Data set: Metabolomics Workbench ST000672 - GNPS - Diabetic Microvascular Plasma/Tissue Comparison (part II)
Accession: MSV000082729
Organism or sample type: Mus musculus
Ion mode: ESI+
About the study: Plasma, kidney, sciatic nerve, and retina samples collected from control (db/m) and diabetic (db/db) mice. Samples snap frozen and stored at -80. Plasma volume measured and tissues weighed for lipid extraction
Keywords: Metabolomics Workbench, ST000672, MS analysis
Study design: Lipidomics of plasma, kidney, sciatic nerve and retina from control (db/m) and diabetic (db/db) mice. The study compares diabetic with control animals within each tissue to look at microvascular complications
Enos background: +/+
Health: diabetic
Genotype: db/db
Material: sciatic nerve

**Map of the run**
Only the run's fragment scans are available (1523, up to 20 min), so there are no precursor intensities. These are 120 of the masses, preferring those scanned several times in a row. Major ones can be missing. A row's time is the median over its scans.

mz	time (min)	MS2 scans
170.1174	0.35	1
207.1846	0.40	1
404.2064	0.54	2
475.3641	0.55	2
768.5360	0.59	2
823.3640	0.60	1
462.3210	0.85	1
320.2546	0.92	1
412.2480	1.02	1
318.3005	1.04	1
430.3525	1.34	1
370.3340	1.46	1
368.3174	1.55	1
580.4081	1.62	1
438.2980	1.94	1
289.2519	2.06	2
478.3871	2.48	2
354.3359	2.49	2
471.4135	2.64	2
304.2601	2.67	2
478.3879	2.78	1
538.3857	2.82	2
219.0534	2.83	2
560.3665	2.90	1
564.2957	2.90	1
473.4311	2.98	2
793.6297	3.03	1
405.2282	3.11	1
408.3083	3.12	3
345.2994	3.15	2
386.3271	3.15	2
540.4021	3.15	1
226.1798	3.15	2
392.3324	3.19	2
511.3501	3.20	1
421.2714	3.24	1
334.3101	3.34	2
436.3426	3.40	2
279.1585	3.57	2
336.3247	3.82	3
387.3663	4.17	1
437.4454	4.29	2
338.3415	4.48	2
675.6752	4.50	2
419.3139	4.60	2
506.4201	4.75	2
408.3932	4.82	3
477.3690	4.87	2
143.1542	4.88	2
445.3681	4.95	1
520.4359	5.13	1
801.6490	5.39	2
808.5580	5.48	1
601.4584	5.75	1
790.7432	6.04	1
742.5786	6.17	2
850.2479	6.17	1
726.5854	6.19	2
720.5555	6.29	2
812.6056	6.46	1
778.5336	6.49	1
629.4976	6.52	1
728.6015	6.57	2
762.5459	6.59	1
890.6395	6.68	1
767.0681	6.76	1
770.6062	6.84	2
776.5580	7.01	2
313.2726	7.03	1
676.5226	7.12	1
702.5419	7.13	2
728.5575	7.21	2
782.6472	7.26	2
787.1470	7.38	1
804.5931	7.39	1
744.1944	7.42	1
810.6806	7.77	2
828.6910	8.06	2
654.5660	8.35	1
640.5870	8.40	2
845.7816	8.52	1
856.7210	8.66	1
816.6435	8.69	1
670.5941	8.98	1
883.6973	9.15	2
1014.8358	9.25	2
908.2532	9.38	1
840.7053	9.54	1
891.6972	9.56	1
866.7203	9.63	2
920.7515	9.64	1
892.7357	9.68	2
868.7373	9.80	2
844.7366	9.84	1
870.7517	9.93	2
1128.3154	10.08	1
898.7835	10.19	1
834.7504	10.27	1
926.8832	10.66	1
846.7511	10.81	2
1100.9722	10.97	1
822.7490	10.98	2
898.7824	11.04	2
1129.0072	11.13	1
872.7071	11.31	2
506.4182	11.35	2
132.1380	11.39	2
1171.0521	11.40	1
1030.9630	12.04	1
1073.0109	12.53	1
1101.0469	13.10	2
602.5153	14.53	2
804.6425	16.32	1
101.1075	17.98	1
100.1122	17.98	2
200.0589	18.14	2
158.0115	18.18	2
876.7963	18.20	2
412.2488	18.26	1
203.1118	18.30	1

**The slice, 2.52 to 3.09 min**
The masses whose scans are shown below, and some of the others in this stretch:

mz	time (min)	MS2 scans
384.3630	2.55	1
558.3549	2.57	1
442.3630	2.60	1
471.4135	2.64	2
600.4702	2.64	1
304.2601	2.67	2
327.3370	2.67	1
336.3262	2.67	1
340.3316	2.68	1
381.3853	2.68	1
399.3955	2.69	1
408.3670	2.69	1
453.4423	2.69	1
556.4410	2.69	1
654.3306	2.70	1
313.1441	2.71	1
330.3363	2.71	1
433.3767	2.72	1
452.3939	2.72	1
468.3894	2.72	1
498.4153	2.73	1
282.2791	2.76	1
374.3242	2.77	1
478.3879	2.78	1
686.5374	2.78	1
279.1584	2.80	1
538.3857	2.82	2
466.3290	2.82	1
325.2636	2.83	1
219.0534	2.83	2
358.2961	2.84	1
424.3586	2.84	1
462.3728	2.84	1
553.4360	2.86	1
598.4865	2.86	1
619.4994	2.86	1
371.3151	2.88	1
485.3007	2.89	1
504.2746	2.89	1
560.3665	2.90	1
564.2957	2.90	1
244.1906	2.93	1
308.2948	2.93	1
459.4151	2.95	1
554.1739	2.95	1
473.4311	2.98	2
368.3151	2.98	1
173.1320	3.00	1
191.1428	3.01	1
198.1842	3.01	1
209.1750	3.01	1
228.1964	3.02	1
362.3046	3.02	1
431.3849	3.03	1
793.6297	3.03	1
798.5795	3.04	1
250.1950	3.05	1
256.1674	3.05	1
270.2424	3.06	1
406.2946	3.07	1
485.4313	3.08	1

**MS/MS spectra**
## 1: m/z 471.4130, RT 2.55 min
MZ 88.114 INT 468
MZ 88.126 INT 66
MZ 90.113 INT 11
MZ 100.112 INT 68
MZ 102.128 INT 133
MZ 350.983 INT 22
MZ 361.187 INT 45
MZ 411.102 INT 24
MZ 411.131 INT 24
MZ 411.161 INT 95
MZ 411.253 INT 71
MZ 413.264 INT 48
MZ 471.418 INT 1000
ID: Small ions: 102.128 C6H16N+, 100.112 C6H14N+.

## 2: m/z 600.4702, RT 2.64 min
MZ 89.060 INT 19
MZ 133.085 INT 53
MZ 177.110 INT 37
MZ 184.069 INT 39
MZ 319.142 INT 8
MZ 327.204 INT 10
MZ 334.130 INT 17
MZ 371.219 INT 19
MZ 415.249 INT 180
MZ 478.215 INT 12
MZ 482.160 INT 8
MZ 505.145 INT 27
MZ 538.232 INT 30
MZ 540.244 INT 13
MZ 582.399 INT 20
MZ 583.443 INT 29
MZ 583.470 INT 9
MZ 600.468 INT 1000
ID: Ion formula probably C30H66NO10+. This scan alone may not settle the call.

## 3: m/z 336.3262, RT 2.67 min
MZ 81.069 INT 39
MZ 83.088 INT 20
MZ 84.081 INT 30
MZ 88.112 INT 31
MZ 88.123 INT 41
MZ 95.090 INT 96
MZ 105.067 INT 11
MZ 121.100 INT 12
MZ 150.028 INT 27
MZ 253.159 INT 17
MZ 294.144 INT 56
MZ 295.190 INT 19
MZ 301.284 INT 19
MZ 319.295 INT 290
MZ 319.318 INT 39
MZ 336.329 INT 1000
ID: Small ions: 88.112 C5H14N+, 84.081 C5H10N+.

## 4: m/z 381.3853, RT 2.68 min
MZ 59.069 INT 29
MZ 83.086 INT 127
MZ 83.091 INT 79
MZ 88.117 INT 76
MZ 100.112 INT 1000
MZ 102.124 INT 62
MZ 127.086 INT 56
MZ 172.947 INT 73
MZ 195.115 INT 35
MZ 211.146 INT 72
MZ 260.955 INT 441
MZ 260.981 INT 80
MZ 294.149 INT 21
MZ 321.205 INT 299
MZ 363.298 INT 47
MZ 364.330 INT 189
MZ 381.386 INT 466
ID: Tentatively the lipid FA 18:1 amide of 1,6-hexanediamine (C24H48N2O, [M+H]+).
Annotated peaks: 83.086: C6H11+; 100.112: C6H14N+; 127.086: C6H11N2O+; 381.386: C24H49N2O+ (precursor)

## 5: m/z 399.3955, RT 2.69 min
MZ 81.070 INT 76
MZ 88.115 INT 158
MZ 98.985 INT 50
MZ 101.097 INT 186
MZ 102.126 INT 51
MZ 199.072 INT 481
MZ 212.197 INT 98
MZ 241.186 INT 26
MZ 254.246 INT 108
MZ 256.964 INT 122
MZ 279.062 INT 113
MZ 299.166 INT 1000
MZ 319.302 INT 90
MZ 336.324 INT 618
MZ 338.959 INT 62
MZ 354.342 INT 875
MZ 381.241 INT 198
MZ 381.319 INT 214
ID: Ion formula probably C24H51N2O2+. Another ion of the same compound would help confirm this.

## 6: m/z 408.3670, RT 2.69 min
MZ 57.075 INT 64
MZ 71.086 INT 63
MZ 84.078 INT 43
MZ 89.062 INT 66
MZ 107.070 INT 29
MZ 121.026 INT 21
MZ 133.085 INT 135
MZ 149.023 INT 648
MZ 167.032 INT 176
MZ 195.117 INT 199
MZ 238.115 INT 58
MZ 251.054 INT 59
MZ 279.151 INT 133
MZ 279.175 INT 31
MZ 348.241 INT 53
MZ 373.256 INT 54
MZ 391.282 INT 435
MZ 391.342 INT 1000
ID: Ion formula probably C22H50NO5+. The call may need more than this one scan.

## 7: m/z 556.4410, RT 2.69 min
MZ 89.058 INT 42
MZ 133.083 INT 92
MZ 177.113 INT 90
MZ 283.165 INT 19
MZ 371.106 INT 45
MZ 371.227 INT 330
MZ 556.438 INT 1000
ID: Tentatively Octaethylene glycol monododecyl ether, CCCCCCCCCCCCOCCOCCOCCOCCOCCOCCOCCOCCO or a related isomer (C28H58O9, [M+NH4]+). Class: Organooxygen compounds.
Annotated peaks: 177.113: C8H17O4+; 371.227: C16H35O9+; 556.438: C28H62NO9+ (precursor)
Chance of each structure for C28H58O9 [M+NH4]+: Octaethylene glycol monododecyl ether, CCCCCCCCCCCCOCCOCCOCCOCCOCCOCCOCCOCCO 0.40; other 0.60

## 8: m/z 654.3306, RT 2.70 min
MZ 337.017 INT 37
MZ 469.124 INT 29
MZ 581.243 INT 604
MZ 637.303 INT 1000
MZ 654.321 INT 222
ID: Ion formula probably C33H54NO8P2+.
Annotated peaks: 581.243: C29H43O8P2+; 637.303: C33H51O8P2+
Chance of each structure for C33H50O8P2 [M+NH4]+: CC(C)(C)c1ccc(OP2(=O)OCC3(CO2)COP(=O)(Oc2ccc(C(C)(C)C)cc2C(C)(C)C)OC3)c(C(C)(C)C)c1 0.38; other 0.62

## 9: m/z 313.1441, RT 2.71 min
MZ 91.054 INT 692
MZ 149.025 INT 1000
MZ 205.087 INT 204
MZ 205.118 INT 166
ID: The ion is C19H21O4+. This scan alone may not settle the call.

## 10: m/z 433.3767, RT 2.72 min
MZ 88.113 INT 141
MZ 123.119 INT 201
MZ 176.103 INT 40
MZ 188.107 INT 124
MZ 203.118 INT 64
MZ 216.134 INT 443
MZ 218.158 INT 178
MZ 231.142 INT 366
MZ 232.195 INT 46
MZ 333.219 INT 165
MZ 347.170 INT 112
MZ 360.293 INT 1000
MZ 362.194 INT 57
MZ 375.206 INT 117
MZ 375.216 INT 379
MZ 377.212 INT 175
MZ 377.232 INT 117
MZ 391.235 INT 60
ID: Ion formula probably C27H49N2O2+. This scan alone may not settle the call.

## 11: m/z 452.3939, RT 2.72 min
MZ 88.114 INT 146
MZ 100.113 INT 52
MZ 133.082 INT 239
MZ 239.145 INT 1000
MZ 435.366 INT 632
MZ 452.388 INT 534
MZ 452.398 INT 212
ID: Ion formula probably C24H54NO6+. This scan alone may not settle the call.

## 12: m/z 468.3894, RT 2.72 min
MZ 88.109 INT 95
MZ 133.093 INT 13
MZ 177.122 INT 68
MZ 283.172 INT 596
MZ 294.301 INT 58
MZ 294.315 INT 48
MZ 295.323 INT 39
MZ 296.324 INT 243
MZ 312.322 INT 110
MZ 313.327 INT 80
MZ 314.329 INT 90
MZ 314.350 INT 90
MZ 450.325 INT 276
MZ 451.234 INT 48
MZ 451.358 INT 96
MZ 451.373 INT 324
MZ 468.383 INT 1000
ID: The ion is C24H54NO7+. This scan alone may not settle the call.

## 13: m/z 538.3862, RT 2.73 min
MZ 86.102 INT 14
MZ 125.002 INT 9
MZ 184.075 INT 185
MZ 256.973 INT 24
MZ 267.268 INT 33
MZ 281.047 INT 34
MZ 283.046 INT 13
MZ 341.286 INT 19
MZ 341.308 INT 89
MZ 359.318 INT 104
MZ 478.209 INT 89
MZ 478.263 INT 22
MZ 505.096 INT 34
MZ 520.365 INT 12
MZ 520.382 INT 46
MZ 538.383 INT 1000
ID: Likely the lipid LPC 19:0 (C27H56NO7P, [M+H]+).
Annotated peaks: 267.268: C18H35O+; 341.286: C24H37O+; 341.308: C24H39N+•; 538.383: C27H57NO7P+ (precursor)

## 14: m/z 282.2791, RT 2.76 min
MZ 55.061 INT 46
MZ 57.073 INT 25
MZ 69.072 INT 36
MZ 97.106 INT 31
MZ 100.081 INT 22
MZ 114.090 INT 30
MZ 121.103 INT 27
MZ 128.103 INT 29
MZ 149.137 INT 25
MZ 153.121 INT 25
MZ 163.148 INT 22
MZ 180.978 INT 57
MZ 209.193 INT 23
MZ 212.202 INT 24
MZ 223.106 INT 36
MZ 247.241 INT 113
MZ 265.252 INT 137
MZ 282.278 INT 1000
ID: Ion C18H36NO+, likely [M+H]+ of C18H35NO; structure open.

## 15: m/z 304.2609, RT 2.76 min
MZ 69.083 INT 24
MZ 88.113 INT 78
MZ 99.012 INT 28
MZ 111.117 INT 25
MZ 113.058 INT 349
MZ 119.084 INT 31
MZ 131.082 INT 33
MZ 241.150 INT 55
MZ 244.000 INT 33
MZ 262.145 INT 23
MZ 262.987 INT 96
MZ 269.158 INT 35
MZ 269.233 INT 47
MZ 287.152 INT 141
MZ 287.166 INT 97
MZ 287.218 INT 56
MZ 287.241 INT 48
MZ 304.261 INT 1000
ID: The ion is C18H35NNaO+. Another ion of the same compound would help confirm this.

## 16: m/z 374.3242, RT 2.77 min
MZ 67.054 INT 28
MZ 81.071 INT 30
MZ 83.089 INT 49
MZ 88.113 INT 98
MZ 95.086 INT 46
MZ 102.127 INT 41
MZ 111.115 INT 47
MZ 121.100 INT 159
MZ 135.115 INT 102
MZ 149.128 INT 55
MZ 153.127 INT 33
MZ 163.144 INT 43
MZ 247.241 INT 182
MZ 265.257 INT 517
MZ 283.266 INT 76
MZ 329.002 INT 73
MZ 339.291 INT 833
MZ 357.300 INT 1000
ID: Likely the lipid MG 18:1 (C21H40O4, [M+NH4]+).
Annotated peaks: 95.086: C7H11+; 121.100: C9H13+; 247.241: C18H31+; 339.291: C21H39O3+; 357.300: C21H41O4+

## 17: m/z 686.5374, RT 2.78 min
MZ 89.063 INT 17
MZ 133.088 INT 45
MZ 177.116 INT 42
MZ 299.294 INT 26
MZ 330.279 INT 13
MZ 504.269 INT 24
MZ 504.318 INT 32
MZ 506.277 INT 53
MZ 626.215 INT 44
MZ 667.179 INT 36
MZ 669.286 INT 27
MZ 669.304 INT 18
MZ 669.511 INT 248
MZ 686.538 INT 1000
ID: Neutral losses: NH3 to 669.511. Candidate ion formulas, none certain: C42H72NO6+ 0.26.

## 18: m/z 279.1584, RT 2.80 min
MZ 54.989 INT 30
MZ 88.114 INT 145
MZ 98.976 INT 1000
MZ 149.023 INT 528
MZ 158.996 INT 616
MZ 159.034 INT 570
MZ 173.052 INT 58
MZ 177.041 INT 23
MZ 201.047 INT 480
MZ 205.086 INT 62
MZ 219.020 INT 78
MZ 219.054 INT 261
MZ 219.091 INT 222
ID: Likely calcium adduct ion: CaC10H27N2O4+.

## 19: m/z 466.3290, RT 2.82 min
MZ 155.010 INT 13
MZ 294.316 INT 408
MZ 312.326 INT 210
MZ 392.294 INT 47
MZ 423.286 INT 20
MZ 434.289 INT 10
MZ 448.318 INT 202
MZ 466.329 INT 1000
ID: The ion is C23H49NO6P+. Class: Glycerophospholipids.
Annotated peaks: 294.316: C20H40N+; 312.326: C20H42NO+; 392.294: C20H43NO4P+; 423.286: C21H44O6P+; 448.318: C23H47NO5P+; 466.329: C23H49NO6P+ (precursor)

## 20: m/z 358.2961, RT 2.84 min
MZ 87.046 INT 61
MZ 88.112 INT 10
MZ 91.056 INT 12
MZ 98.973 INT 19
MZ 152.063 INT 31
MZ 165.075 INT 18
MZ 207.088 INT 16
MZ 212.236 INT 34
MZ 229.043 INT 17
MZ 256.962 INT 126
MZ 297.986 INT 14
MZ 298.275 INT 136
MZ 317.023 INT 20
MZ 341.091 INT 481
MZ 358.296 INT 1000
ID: Ion formula probably C20H40NO4+.

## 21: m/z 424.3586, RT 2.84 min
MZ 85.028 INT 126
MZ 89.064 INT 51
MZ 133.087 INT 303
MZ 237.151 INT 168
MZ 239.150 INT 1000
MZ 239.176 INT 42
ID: Likely Laureth-5, CCCCCCCCCCCCOCCOCCOCCOCCOCCO or a close isomer (C22H46O6, [M+NH4]+). Class: Organooxygen compounds.
Annotated peaks: 85.028: C4H5O2+; 239.150: C10H23O6+
Chance of each structure for C22H46O6 [M+NH4]+: Laureth-5, CCCCCCCCCCCCOCCOCCOCCOCCOCCO 0.32; CCCCCCCCCCC(C)OCCOCCOCCOCCOCCO 0.12; other 0.56

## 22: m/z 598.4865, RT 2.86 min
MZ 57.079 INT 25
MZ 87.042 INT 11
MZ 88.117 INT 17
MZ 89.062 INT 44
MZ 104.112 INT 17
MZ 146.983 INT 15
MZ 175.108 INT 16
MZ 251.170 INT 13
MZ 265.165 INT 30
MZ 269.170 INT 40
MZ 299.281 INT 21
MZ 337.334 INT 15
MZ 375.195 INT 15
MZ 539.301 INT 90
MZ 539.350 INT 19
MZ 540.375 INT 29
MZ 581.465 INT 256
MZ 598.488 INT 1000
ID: Ion C31H68NO9+, likely [M+NH4]+ of C31H64O9; structure open. This scan alone may not settle the call.
Annotated peaks: 265.165: C12H25O6+; 581.465: C31H65O9+; 598.488: C31H68NO9+ (precursor)
Chance of each structure for C31H64O9 [M+NH4]+: CCCCCCCCCCCCCCCOCCOCCOCCOCCOCCOCCOCCOCCO 0.44; CC(C)CCCC(C)CCCC(C)CCOCCOCCOCCOCCOCCOCCOCCOCCO 0.05; other 0.51

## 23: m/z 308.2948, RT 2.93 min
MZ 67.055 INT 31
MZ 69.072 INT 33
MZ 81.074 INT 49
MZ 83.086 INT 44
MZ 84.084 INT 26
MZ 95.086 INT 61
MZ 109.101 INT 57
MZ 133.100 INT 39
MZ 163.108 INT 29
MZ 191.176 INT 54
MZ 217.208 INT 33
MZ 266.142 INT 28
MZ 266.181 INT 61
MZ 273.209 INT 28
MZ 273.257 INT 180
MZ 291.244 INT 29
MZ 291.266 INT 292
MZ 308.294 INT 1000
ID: The ion is C20H38NO+.
Annotated peaks: 67.055: C5H7+; 83.086: C6H11+; 95.086: C7H11+; 109.101: C8H13+; 133.100: C10H13+; 273.257: C20H33+; 291.266: C20H35O+; 308.294: C20H38NO+ (precursor)

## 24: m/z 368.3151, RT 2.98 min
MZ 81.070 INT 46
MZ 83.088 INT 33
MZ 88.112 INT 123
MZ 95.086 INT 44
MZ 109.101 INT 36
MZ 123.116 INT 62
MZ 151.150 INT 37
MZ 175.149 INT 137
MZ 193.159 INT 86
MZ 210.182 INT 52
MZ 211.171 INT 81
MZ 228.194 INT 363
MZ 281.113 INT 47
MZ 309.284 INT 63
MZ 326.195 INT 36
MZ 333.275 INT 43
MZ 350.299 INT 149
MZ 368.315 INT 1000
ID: The ion is C22H42NO3+.
Annotated peaks: 81.070: C6H9+; 88.112: C5H14N+; 95.086: C7H11+; 109.101: C8H13+; 123.116: C9H15+; 175.149: C13H19+; 193.159: C13H21O+; 228.194: C13H26NO2+; 368.315: C22H42NO3+ (precursor)

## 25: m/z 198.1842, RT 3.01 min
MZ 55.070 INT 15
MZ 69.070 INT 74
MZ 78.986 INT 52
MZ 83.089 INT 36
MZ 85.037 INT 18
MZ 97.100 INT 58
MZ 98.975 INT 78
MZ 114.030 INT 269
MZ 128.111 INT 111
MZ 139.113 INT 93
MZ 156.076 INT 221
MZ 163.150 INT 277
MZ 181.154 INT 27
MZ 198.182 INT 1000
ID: Small ions: 97.100 C7H13+, 69.070 C5H9+.

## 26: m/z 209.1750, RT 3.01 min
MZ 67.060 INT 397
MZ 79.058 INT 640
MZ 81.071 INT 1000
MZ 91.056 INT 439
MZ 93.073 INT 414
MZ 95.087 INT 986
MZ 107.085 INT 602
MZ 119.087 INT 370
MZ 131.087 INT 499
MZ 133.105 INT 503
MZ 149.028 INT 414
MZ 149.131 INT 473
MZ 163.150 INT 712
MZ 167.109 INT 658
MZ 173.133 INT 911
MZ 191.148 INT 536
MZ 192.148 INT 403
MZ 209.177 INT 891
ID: No confident match or formula.

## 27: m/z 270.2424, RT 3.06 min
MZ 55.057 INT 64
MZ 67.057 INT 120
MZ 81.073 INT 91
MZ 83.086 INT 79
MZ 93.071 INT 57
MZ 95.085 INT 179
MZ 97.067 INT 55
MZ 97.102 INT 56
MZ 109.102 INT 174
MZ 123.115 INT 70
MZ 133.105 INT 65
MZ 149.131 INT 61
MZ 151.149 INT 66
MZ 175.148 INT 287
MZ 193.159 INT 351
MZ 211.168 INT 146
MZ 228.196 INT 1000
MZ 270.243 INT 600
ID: The ion is C16H32NO2+.
Annotated peaks: 83.086: C6H11+; 93.071: C7H9+; 95.085: C7H11+; 97.102: C7H13+; 109.102: C8H13+; 151.149: C11H19+; 175.148: C13H19+; 193.159: C13H21O+; 211.168: C13H23O2+; 228.196: C13H26NO2+; 270.243: C16H32NO2+ (precursor)

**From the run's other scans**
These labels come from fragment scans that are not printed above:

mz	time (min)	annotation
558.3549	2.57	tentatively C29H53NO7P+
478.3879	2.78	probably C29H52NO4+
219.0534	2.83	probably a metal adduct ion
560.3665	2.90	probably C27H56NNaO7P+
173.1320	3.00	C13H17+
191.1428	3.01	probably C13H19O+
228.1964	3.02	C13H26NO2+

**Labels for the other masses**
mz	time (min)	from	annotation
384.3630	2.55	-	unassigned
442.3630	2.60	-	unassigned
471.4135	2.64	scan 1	unassigned
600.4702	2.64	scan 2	tentatively C30H66NO10+
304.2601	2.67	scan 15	probably C18H35NNaO+
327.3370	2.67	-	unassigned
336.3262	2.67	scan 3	unassigned
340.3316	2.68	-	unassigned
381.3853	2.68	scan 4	tentatively FA 18:1 amide of 1,6-hexanediamine, C24H48N2O [M+H]+, usually a lab contaminant
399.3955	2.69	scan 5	tentatively C24H51N2O2+
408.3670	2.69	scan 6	tentatively C22H50NO5+
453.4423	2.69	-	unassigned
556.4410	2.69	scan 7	tentatively Octaethylene glycol monododecyl ether or an isomer, C28H58O9 [M+NH4]+, usually a lab contaminant
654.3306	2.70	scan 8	tentatively C33H54NO8P2+
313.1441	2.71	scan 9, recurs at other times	probably C19H21O4+ (perhaps background, or a peak's tail)
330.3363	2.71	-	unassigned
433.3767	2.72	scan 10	tentatively C27H49N2O2+
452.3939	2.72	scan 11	tentatively C24H54NO6+
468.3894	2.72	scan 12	probably C24H54NO7+
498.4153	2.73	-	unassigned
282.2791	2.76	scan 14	probably C18H35NO [M+H]+
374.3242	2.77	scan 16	likely MG 18:1, C21H40O4 [M+NH4]+
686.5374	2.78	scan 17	unassigned
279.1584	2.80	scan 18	probably a calcium adduct ion
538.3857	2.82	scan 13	likely LPC 19:0, C27H56NO7P [M+H]+, often an added standard
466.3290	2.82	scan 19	C23H49NO6P+
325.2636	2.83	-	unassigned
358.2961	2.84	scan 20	tentatively C20H40NO4+
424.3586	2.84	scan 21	likely Laureth-5 or an isomer, C22H46O6 [M+NH4]+, usually a lab contaminant
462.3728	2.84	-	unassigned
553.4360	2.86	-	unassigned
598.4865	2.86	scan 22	probably C31H64O9 [M+NH4]+
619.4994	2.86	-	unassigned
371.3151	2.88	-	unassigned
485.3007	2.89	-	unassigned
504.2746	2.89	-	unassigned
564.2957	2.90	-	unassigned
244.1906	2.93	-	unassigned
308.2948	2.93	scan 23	C20H38NO+
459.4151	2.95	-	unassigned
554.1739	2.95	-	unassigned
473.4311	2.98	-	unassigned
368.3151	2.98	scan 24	C22H42NO3+
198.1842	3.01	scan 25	unassigned
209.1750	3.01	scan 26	unassigned
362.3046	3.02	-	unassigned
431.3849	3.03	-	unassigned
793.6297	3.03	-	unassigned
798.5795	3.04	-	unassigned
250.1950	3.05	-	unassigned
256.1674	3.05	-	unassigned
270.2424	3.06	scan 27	C16H32NO2+
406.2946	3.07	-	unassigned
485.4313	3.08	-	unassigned